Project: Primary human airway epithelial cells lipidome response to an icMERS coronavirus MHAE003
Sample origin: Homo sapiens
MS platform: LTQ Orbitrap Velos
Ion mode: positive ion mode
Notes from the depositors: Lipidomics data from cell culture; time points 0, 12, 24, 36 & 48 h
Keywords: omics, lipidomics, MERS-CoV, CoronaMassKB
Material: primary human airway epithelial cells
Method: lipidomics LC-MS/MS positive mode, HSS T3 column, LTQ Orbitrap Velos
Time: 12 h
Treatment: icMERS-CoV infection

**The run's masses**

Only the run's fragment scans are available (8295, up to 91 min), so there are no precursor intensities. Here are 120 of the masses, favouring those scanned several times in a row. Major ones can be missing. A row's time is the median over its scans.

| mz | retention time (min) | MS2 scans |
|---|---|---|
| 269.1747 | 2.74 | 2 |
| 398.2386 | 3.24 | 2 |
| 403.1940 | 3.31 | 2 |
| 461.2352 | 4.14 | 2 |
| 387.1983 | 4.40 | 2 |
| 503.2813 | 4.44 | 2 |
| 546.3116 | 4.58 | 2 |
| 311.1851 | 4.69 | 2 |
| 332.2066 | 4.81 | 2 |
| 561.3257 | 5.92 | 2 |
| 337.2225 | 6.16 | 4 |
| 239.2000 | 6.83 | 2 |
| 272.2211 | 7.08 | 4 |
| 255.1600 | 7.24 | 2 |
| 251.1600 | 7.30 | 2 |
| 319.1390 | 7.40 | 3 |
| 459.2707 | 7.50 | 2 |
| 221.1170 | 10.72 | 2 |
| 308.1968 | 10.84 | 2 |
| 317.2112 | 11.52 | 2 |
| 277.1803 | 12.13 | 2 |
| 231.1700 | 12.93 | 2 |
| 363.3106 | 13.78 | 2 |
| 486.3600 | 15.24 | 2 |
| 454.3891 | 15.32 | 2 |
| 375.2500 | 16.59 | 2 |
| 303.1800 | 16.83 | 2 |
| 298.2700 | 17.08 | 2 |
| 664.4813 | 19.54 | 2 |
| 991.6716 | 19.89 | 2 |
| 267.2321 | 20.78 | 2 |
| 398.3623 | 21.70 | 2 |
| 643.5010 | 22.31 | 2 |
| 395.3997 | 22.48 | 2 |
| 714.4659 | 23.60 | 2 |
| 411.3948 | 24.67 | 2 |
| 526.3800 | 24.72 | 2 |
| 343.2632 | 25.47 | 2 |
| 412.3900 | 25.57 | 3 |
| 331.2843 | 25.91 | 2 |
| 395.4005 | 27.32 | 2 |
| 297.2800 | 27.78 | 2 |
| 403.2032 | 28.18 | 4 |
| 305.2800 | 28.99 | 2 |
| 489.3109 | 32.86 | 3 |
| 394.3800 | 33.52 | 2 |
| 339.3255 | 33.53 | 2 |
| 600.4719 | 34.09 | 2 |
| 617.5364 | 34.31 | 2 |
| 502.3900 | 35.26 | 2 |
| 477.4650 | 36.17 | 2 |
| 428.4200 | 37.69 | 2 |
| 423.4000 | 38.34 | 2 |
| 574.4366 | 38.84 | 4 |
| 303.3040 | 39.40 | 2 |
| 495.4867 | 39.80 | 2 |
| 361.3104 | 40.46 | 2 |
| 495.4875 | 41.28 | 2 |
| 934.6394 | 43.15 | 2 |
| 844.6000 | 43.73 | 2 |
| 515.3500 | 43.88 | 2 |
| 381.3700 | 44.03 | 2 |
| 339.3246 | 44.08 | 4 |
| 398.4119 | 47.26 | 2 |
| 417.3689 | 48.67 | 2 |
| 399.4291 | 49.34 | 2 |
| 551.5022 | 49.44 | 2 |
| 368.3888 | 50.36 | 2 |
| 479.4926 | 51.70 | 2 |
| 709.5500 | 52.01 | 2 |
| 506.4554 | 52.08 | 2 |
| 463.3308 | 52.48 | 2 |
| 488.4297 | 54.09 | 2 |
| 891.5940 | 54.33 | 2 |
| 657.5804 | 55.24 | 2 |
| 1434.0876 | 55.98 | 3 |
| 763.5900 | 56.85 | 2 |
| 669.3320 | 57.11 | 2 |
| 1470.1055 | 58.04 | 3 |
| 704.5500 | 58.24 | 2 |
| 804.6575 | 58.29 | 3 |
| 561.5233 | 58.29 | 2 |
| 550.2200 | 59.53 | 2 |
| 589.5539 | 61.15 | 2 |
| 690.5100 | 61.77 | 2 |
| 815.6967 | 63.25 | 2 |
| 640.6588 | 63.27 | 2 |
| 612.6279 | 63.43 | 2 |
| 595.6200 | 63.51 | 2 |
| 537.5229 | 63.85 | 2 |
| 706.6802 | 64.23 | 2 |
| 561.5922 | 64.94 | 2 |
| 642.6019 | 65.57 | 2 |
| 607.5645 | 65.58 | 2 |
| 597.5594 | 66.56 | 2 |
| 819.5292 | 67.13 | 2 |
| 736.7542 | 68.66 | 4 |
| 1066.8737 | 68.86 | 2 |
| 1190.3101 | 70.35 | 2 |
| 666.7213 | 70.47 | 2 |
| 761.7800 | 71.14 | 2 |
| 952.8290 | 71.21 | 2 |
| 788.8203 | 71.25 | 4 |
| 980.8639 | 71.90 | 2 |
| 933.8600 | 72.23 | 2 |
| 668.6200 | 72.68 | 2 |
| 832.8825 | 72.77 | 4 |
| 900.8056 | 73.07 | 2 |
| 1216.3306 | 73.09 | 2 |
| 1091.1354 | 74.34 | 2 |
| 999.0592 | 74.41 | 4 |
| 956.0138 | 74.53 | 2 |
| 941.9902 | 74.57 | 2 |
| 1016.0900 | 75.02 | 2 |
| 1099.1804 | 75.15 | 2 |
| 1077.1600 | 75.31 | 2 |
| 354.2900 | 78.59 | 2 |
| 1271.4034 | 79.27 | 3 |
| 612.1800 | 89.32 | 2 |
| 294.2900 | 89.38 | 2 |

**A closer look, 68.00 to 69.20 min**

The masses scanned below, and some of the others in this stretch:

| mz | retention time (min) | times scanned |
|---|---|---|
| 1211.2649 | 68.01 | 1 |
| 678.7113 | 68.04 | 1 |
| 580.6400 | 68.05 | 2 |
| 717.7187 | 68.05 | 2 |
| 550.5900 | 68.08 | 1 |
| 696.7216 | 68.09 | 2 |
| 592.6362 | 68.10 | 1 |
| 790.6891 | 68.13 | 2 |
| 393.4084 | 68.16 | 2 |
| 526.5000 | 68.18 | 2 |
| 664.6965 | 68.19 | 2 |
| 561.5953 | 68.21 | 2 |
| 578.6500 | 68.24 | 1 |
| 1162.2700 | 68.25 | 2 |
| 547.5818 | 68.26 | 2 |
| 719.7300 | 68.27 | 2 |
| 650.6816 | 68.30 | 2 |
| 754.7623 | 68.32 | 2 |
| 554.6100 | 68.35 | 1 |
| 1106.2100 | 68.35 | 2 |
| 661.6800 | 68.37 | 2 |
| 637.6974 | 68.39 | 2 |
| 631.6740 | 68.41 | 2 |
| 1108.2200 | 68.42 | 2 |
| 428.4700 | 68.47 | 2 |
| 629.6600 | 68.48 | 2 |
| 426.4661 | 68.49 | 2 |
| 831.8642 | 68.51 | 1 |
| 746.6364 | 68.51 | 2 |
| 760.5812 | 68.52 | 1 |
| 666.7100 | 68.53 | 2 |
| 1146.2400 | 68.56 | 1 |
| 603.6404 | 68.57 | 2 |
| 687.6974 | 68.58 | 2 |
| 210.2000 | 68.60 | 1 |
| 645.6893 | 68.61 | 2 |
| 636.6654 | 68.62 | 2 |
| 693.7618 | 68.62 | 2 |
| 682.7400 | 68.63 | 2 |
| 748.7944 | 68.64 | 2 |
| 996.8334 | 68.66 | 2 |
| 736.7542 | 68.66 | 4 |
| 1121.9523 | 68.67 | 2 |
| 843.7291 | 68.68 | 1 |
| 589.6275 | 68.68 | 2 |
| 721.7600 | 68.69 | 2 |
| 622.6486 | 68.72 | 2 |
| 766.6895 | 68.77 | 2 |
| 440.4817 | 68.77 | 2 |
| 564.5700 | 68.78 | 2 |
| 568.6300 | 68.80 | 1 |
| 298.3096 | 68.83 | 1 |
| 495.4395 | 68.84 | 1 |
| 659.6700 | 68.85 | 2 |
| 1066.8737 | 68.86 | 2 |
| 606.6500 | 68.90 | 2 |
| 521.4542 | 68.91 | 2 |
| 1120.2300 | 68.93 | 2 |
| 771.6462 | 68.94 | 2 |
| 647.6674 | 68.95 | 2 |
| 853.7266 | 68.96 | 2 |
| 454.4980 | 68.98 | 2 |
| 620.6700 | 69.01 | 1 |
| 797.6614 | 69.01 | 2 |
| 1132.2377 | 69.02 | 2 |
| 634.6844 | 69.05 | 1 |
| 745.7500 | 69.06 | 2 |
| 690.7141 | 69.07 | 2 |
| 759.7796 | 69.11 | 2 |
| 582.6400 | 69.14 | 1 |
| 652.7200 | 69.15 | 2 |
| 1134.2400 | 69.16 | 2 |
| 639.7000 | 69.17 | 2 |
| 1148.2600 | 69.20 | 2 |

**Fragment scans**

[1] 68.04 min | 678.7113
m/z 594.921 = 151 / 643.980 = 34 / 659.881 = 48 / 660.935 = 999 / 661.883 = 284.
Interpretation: Likely inorganic or metal-containing ion. (p = 0.80)

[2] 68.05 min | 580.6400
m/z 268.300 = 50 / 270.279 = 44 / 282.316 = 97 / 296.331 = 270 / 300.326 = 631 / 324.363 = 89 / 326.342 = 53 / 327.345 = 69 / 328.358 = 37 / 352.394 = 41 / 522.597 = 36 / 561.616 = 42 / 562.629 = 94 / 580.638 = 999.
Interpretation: Likely formula C39H81NO ([M+H]+, ion C39H82NO+). (p = 0.73).
Peaks:
- 268.300 = C18H38N+
- 270.279 = C17H36NO+
- 282.316 = C19H40N+
- 296.331 = C20H42N+
- 300.326 = C19H42NO+
- 324.363 = C22H46N+
- 326.342 = C21H44NO+
- 328.358 = C21H46NO+
- 352.394 = C24H50N+
- 522.597 = C36H76N+ loss of C3H6O
- 562.629 = C39H80N+ loss of H2O
- 580.638 = C39H82NO+ precursor

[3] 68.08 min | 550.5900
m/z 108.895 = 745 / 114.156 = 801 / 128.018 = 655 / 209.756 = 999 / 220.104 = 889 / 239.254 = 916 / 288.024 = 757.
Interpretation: Ion formula probably C37H76NO+. A better scan would help confirm this.

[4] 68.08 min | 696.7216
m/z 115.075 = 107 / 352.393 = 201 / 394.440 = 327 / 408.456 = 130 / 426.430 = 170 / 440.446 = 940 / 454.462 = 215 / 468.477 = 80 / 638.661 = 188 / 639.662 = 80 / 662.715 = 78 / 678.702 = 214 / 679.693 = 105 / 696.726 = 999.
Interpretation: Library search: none. Ranked ion formulas (unconfirmed): C45H94NO3+ 0.84. Top candidate: [M+NH4]+ of C45H90O3. Under C45H94NO3+: assigned ions: 679.693 C45H91O3+, 468.477 C30H62NO2+, 454.462 C29H60NO2+, 440.446 C28H58NO2+, 426.430 C27H56NO2+, 408.456 C28H58N+, 394.440 C27H56N+, 352.393 C24H50N+, 115.075 C6H11O2+.

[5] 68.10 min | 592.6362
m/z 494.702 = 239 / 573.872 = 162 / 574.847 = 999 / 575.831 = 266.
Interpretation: Likely inorganic or metal-containing ion. (p = 0.65)

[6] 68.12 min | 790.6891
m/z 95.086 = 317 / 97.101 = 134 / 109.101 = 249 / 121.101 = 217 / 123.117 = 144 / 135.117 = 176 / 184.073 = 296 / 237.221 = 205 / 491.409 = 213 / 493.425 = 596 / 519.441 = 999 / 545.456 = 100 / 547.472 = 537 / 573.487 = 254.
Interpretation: triacylglycerol; TG 46:3; C49H88O6; [M+NH4]+. Sum composition; the individual chains are not resolved.
Peaks:
- 95.086 = C7H11+
- 97.101 = C7H13+
- 109.101 = C8H13+
- 121.101 = C9H13+
- 123.117 = C9H15+
- 135.117 = C10H15+
- 237.221 = C16H29O+
- 491.409 = C31H55O4+
- 493.425 = C31H57O4+
- 519.441 = C33H59O4+
- 545.456 = C35H61O4+
- 547.472 = C35H63O4+
- 573.487 = C37H65O4+

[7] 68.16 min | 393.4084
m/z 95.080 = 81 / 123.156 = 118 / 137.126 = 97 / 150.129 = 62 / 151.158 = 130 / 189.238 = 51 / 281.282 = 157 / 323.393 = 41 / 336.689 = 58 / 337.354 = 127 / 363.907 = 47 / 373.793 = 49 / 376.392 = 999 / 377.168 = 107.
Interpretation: Composition C27H53O+; not identified further. A better scan would help confirm this. Much of the strong signal is not assigned to this ion.

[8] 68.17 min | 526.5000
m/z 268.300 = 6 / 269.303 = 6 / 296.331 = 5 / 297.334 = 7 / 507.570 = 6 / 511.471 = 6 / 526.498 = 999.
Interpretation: Likely inorganic or metal-containing ion. A better scan would help confirm this. (p = 0.78)

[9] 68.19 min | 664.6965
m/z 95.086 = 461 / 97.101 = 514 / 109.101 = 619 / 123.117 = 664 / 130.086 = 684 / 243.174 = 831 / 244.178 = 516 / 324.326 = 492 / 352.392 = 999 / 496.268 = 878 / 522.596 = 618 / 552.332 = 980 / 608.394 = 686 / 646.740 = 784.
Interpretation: Ion formula probably C44H90NO2+. (p = 0.81).
Peaks:
- 95.086 = C7H11+
- 97.101 = C7H13+
- 109.101 = C8H13+
- 123.117 = C9H15+
- 130.086 = C6H12NO2+
- 324.326 = C21H42NO+
- 352.392 = C24H50N+
- 522.596 = C36H76N+

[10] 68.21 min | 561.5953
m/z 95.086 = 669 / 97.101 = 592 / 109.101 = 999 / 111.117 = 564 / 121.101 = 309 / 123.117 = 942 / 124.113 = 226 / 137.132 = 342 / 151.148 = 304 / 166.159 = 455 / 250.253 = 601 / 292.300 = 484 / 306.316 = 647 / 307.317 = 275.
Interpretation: Ion formula probably C39H77O+. A better scan would help confirm this. (p = 0.69).
Peaks:
- 95.086 = C7H11+
- 97.101 = C7H13+
- 109.101 = C8H13+
- 111.117 = C8H15+
- 121.101 = C9H13+
- 123.117 = C9H15+
- 137.132 = C10H17+
- 151.148 = C11H19+
Candidates for C39H76O [M+H]+, with the chance of each:
- nonatriacont-30-en-2-one, CCCCCCCCC=CCCCCCCCCCCCCCCCCCCCCCCCCCCCC(C)=O, p=0.29
- nonatriaconta-9,30-dien-20-ol, CCCCCCCCC=CCCCCCCCCCC(O)CCCCCCCCCC=CCCCCCCCC, p=0.04
- something else, p=0.67

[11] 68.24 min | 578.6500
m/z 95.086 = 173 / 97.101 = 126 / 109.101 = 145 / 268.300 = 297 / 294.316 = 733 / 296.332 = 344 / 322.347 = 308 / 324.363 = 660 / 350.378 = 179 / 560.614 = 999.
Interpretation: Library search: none. No confident formula. Small ions: 109.101 C8H13+, 97.101 C7H13+, 95.086 C7H11+.

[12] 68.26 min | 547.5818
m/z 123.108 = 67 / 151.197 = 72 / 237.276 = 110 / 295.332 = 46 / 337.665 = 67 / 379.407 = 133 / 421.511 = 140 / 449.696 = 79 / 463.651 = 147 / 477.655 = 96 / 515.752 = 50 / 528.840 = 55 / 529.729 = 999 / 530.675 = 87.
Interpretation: Composition C38H75O+; not identified further. A better scan would help confirm this.

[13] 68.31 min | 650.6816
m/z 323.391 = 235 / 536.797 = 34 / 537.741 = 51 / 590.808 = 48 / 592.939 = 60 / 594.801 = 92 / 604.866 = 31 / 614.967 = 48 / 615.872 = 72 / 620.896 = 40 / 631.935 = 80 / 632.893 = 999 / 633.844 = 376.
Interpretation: Likely inorganic or metal-containing ion. (p = 0.65)

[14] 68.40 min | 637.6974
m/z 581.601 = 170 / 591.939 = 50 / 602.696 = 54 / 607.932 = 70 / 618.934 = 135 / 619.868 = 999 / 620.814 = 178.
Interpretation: Likely inorganic or metal-containing ion. (p = 0.65)

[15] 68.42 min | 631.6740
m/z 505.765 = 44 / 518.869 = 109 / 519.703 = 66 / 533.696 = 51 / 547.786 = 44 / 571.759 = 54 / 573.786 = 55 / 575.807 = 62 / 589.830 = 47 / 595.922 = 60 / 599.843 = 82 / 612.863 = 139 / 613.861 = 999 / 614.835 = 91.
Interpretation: Likely inorganic or metal-containing ion. (p = 0.65)

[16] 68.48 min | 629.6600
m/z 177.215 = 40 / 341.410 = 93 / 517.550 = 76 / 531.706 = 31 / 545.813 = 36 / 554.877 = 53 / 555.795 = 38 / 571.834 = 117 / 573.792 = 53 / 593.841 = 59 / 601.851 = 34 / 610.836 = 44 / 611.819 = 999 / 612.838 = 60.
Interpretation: Likely inorganic or metal-containing ion. (p = 0.65)

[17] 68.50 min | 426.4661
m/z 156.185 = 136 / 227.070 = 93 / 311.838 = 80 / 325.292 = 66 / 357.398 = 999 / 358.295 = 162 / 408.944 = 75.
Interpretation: Composition C28H60NO+; not identified further. A better scan would help confirm this.

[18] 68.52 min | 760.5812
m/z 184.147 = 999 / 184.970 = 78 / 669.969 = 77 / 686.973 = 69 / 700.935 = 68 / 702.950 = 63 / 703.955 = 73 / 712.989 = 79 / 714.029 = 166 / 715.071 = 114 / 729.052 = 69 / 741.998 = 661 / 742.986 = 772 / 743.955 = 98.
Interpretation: Ion formula probably C42H83NO8P+.

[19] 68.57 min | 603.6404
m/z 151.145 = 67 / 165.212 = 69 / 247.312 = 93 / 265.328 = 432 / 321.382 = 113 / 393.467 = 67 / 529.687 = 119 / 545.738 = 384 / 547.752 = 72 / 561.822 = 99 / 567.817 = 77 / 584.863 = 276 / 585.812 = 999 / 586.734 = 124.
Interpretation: Likely inorganic or metal-containing ion. (p = 0.65)

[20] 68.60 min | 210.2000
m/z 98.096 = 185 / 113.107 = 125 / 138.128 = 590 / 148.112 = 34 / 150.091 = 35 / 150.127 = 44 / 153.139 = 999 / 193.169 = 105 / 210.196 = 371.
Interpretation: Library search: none. No confident formula.

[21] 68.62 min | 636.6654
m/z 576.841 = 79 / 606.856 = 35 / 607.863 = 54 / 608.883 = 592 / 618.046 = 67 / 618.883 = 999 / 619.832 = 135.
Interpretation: Composition C42H86NO2+; not identified further. A better scan would help confirm this.

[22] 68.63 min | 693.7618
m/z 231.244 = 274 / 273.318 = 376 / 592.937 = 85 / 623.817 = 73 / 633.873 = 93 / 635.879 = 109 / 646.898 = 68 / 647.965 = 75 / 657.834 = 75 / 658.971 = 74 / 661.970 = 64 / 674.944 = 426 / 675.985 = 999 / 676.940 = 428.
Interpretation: Likely inorganic or metal-containing ion. (p = 0.65)

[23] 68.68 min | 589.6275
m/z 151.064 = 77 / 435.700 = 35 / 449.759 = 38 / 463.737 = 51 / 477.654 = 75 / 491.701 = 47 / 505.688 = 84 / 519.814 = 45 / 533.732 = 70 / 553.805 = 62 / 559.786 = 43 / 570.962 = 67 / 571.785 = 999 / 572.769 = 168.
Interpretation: Likely inorganic or metal-containing ion. (p = 0.65)

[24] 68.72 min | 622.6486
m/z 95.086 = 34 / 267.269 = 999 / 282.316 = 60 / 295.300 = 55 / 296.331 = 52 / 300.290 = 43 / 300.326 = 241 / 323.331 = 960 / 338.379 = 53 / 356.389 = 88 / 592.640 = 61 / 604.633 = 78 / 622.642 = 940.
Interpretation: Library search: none. Ranked ion formulas (unconfirmed): C41H84NO2+ 0.74. Under C41H84NO2+: peaks explained: 592.640 C40H82NO+, 356.389 C23H50NO+, 338.379 C23H48N+, 323.331 C22H43O+, 300.326 C19H42NO+, 300.290 C18H38NO2+, 296.331 C20H42N+, 295.300 C20H39O+, 282.316 C19H40N+, 267.269 C18H35O+.

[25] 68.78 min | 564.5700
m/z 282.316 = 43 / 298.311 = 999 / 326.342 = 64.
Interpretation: Composition C37H74NO2+; not identified further. (p = 0.98).
Peaks:
- 282.316 = C19H40N+
- 298.311 = C19H40NO+
- 326.342 = C21H44NO+

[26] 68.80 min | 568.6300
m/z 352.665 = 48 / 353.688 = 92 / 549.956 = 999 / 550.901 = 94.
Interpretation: Likely inorganic or metal-containing ion. (p = 0.65)

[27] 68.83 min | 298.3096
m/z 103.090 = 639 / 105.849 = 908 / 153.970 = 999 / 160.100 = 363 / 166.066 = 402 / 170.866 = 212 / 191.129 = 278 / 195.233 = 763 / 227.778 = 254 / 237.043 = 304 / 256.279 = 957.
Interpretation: Ion formula probably C19H40NO+. Much of the strong signal is not assigned to this ion.

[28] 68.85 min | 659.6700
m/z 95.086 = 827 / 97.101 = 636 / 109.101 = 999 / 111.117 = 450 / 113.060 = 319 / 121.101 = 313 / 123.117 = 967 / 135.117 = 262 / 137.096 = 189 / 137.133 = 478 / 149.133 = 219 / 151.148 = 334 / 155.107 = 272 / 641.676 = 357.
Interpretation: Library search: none. Ranked ion formulas (unconfirmed): C45H87O2+ 0.70. Under C45H87O2+: assigned product ions: 155.107 C9H15O2+, 151.148 C11H19+, 149.133 C11H17+, 137.133 C10H17+, 137.096 C9H13O+, 135.117 C10H15+, 123.117 C9H15+, 121.101 C9H13+, 113.060 C6H9O2+, 111.117 C8H15+, 109.101 C8H13+, 97.101 C7H13+, 95.086 C7H11+.

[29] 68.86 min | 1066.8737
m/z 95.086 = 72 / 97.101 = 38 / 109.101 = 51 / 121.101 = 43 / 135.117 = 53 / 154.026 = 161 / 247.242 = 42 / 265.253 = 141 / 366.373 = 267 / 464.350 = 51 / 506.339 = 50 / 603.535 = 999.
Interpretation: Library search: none. No confident formula. Small ions: 135.117 C10H15+, 109.101 C8H13+, 95.086 C7H11+.

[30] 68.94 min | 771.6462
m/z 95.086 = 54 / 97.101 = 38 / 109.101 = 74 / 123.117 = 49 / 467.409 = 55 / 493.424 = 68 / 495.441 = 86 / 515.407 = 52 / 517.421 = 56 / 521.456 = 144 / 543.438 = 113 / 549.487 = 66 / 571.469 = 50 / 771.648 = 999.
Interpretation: Ion formula probably C47H88NaO6+.
Peaks:
- 95.086 = C7H11+
- 97.101 = C7H13+
- 109.101 = C8H13+
- 123.117 = C9H15+
- 515.407 = C31H56NaO4+
- 517.421 = C31H58NaO4+
- 543.438 = C33H60NaO4+
- 571.469 = C35H64NaO4+
- 771.648 = C47H88NaO6+ precursor

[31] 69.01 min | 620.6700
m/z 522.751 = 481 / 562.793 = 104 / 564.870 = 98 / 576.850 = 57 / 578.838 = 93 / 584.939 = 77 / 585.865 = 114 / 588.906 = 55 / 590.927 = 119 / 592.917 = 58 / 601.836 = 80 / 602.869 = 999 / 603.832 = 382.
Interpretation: Likely inorganic or metal-containing ion. (p = 0.65)

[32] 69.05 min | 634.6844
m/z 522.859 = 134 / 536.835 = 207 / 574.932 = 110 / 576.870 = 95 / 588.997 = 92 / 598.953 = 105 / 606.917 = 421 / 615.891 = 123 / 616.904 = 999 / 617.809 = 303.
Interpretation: Likely inorganic or metal-containing ion. (p = 0.65)

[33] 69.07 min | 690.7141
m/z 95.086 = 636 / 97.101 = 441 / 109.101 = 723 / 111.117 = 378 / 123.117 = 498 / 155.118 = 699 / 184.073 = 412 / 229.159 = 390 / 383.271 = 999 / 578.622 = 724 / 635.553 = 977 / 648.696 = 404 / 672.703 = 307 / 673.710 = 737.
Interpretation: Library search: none. No confident formula. Mass differences fit H2O to 672.703. Small ions: 123.117 C9H15+, 111.117 C8H15+, 109.101 C8H13+, 97.101 C7H13+, 95.086 C7H11+.

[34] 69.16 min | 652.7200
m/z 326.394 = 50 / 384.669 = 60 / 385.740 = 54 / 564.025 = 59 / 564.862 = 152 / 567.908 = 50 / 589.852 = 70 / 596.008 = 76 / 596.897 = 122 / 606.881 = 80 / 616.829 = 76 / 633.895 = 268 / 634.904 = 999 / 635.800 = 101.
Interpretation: Likely inorganic or metal-containing ion. (p = 0.65)

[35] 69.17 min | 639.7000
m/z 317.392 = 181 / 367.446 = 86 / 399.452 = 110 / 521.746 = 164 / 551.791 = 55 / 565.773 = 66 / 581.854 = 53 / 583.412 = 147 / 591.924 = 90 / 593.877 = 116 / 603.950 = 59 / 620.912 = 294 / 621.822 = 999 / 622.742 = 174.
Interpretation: Likely inorganic or metal-containing ion. (p = 0.65)

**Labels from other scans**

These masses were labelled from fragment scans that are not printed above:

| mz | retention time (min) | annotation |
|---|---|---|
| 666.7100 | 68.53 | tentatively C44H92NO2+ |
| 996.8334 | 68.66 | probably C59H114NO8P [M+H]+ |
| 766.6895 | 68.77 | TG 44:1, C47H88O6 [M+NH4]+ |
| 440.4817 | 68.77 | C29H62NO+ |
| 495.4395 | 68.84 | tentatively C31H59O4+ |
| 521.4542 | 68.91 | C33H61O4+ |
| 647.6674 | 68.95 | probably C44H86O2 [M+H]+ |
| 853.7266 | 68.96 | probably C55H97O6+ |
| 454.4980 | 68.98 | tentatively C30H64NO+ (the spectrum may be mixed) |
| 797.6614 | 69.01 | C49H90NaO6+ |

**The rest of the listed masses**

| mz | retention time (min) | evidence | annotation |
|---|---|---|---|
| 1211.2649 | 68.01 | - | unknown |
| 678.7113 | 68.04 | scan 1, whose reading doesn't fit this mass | unknown |
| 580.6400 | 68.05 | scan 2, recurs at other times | probably C39H81NO [M+H]+ (perhaps background, or a peak's tail) |
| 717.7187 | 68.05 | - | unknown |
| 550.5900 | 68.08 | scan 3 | tentatively C37H76NO+ |
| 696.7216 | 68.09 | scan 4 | unknown |
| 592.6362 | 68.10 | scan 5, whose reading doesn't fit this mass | unknown |
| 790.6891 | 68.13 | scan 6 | TG 46:3, C49H88O6 [M+NH4]+ |
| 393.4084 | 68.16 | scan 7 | probably C27H53O+ (the spectrum may be mixed) |
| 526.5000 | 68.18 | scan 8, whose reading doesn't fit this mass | unknown |
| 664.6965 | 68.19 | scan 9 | tentatively C44H90NO2+ |
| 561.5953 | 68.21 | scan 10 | tentatively C39H77O+ |
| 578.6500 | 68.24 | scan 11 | unknown |
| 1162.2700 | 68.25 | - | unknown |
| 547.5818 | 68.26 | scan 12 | probably C38H75O+ |
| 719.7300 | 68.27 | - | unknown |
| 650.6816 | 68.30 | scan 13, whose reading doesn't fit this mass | unknown |
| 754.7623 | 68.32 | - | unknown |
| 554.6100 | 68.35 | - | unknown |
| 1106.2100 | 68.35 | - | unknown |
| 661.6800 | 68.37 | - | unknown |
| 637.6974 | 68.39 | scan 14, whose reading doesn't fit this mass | unknown |
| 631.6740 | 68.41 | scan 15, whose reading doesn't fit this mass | unknown |
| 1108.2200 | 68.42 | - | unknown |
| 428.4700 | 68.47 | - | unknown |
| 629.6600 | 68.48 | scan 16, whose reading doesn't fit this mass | unknown |
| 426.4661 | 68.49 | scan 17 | probably C28H60NO+ |
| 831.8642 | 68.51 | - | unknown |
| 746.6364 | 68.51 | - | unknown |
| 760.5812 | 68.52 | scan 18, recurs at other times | tentatively C42H83NO8P+ (perhaps background, or a peak's tail) |
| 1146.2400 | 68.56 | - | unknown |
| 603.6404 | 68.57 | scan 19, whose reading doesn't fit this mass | unknown |
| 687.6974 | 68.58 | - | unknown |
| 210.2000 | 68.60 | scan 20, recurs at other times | unknown (perhaps background, or a peak's tail) |
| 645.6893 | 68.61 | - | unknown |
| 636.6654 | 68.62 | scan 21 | probably C42H86NO2+ |
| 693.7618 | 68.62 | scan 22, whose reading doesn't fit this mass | unknown |
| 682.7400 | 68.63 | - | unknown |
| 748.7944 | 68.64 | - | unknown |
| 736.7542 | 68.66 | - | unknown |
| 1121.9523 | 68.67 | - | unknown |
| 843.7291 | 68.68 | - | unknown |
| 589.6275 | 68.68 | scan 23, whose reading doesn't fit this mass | unknown |
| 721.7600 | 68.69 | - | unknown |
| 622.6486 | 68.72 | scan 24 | unknown |
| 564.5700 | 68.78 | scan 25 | C37H74NO2+ |
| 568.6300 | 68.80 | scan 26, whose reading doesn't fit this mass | unknown |
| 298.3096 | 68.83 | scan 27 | tentatively C19H40NO+ (the spectrum may be mixed) |
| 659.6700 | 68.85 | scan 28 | unknown |
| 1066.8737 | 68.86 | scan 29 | unknown |
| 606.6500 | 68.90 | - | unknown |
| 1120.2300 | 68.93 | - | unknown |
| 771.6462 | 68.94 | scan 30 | tentatively C47H88NaO6+ |
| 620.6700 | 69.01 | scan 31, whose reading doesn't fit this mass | unknown |
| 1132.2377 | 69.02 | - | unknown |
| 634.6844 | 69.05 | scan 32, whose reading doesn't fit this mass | unknown |
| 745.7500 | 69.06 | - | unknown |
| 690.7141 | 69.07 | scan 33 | unknown |
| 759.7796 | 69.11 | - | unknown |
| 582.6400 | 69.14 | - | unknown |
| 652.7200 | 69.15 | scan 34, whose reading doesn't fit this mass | unknown |
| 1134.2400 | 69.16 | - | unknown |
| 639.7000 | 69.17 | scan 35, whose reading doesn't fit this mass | unknown |
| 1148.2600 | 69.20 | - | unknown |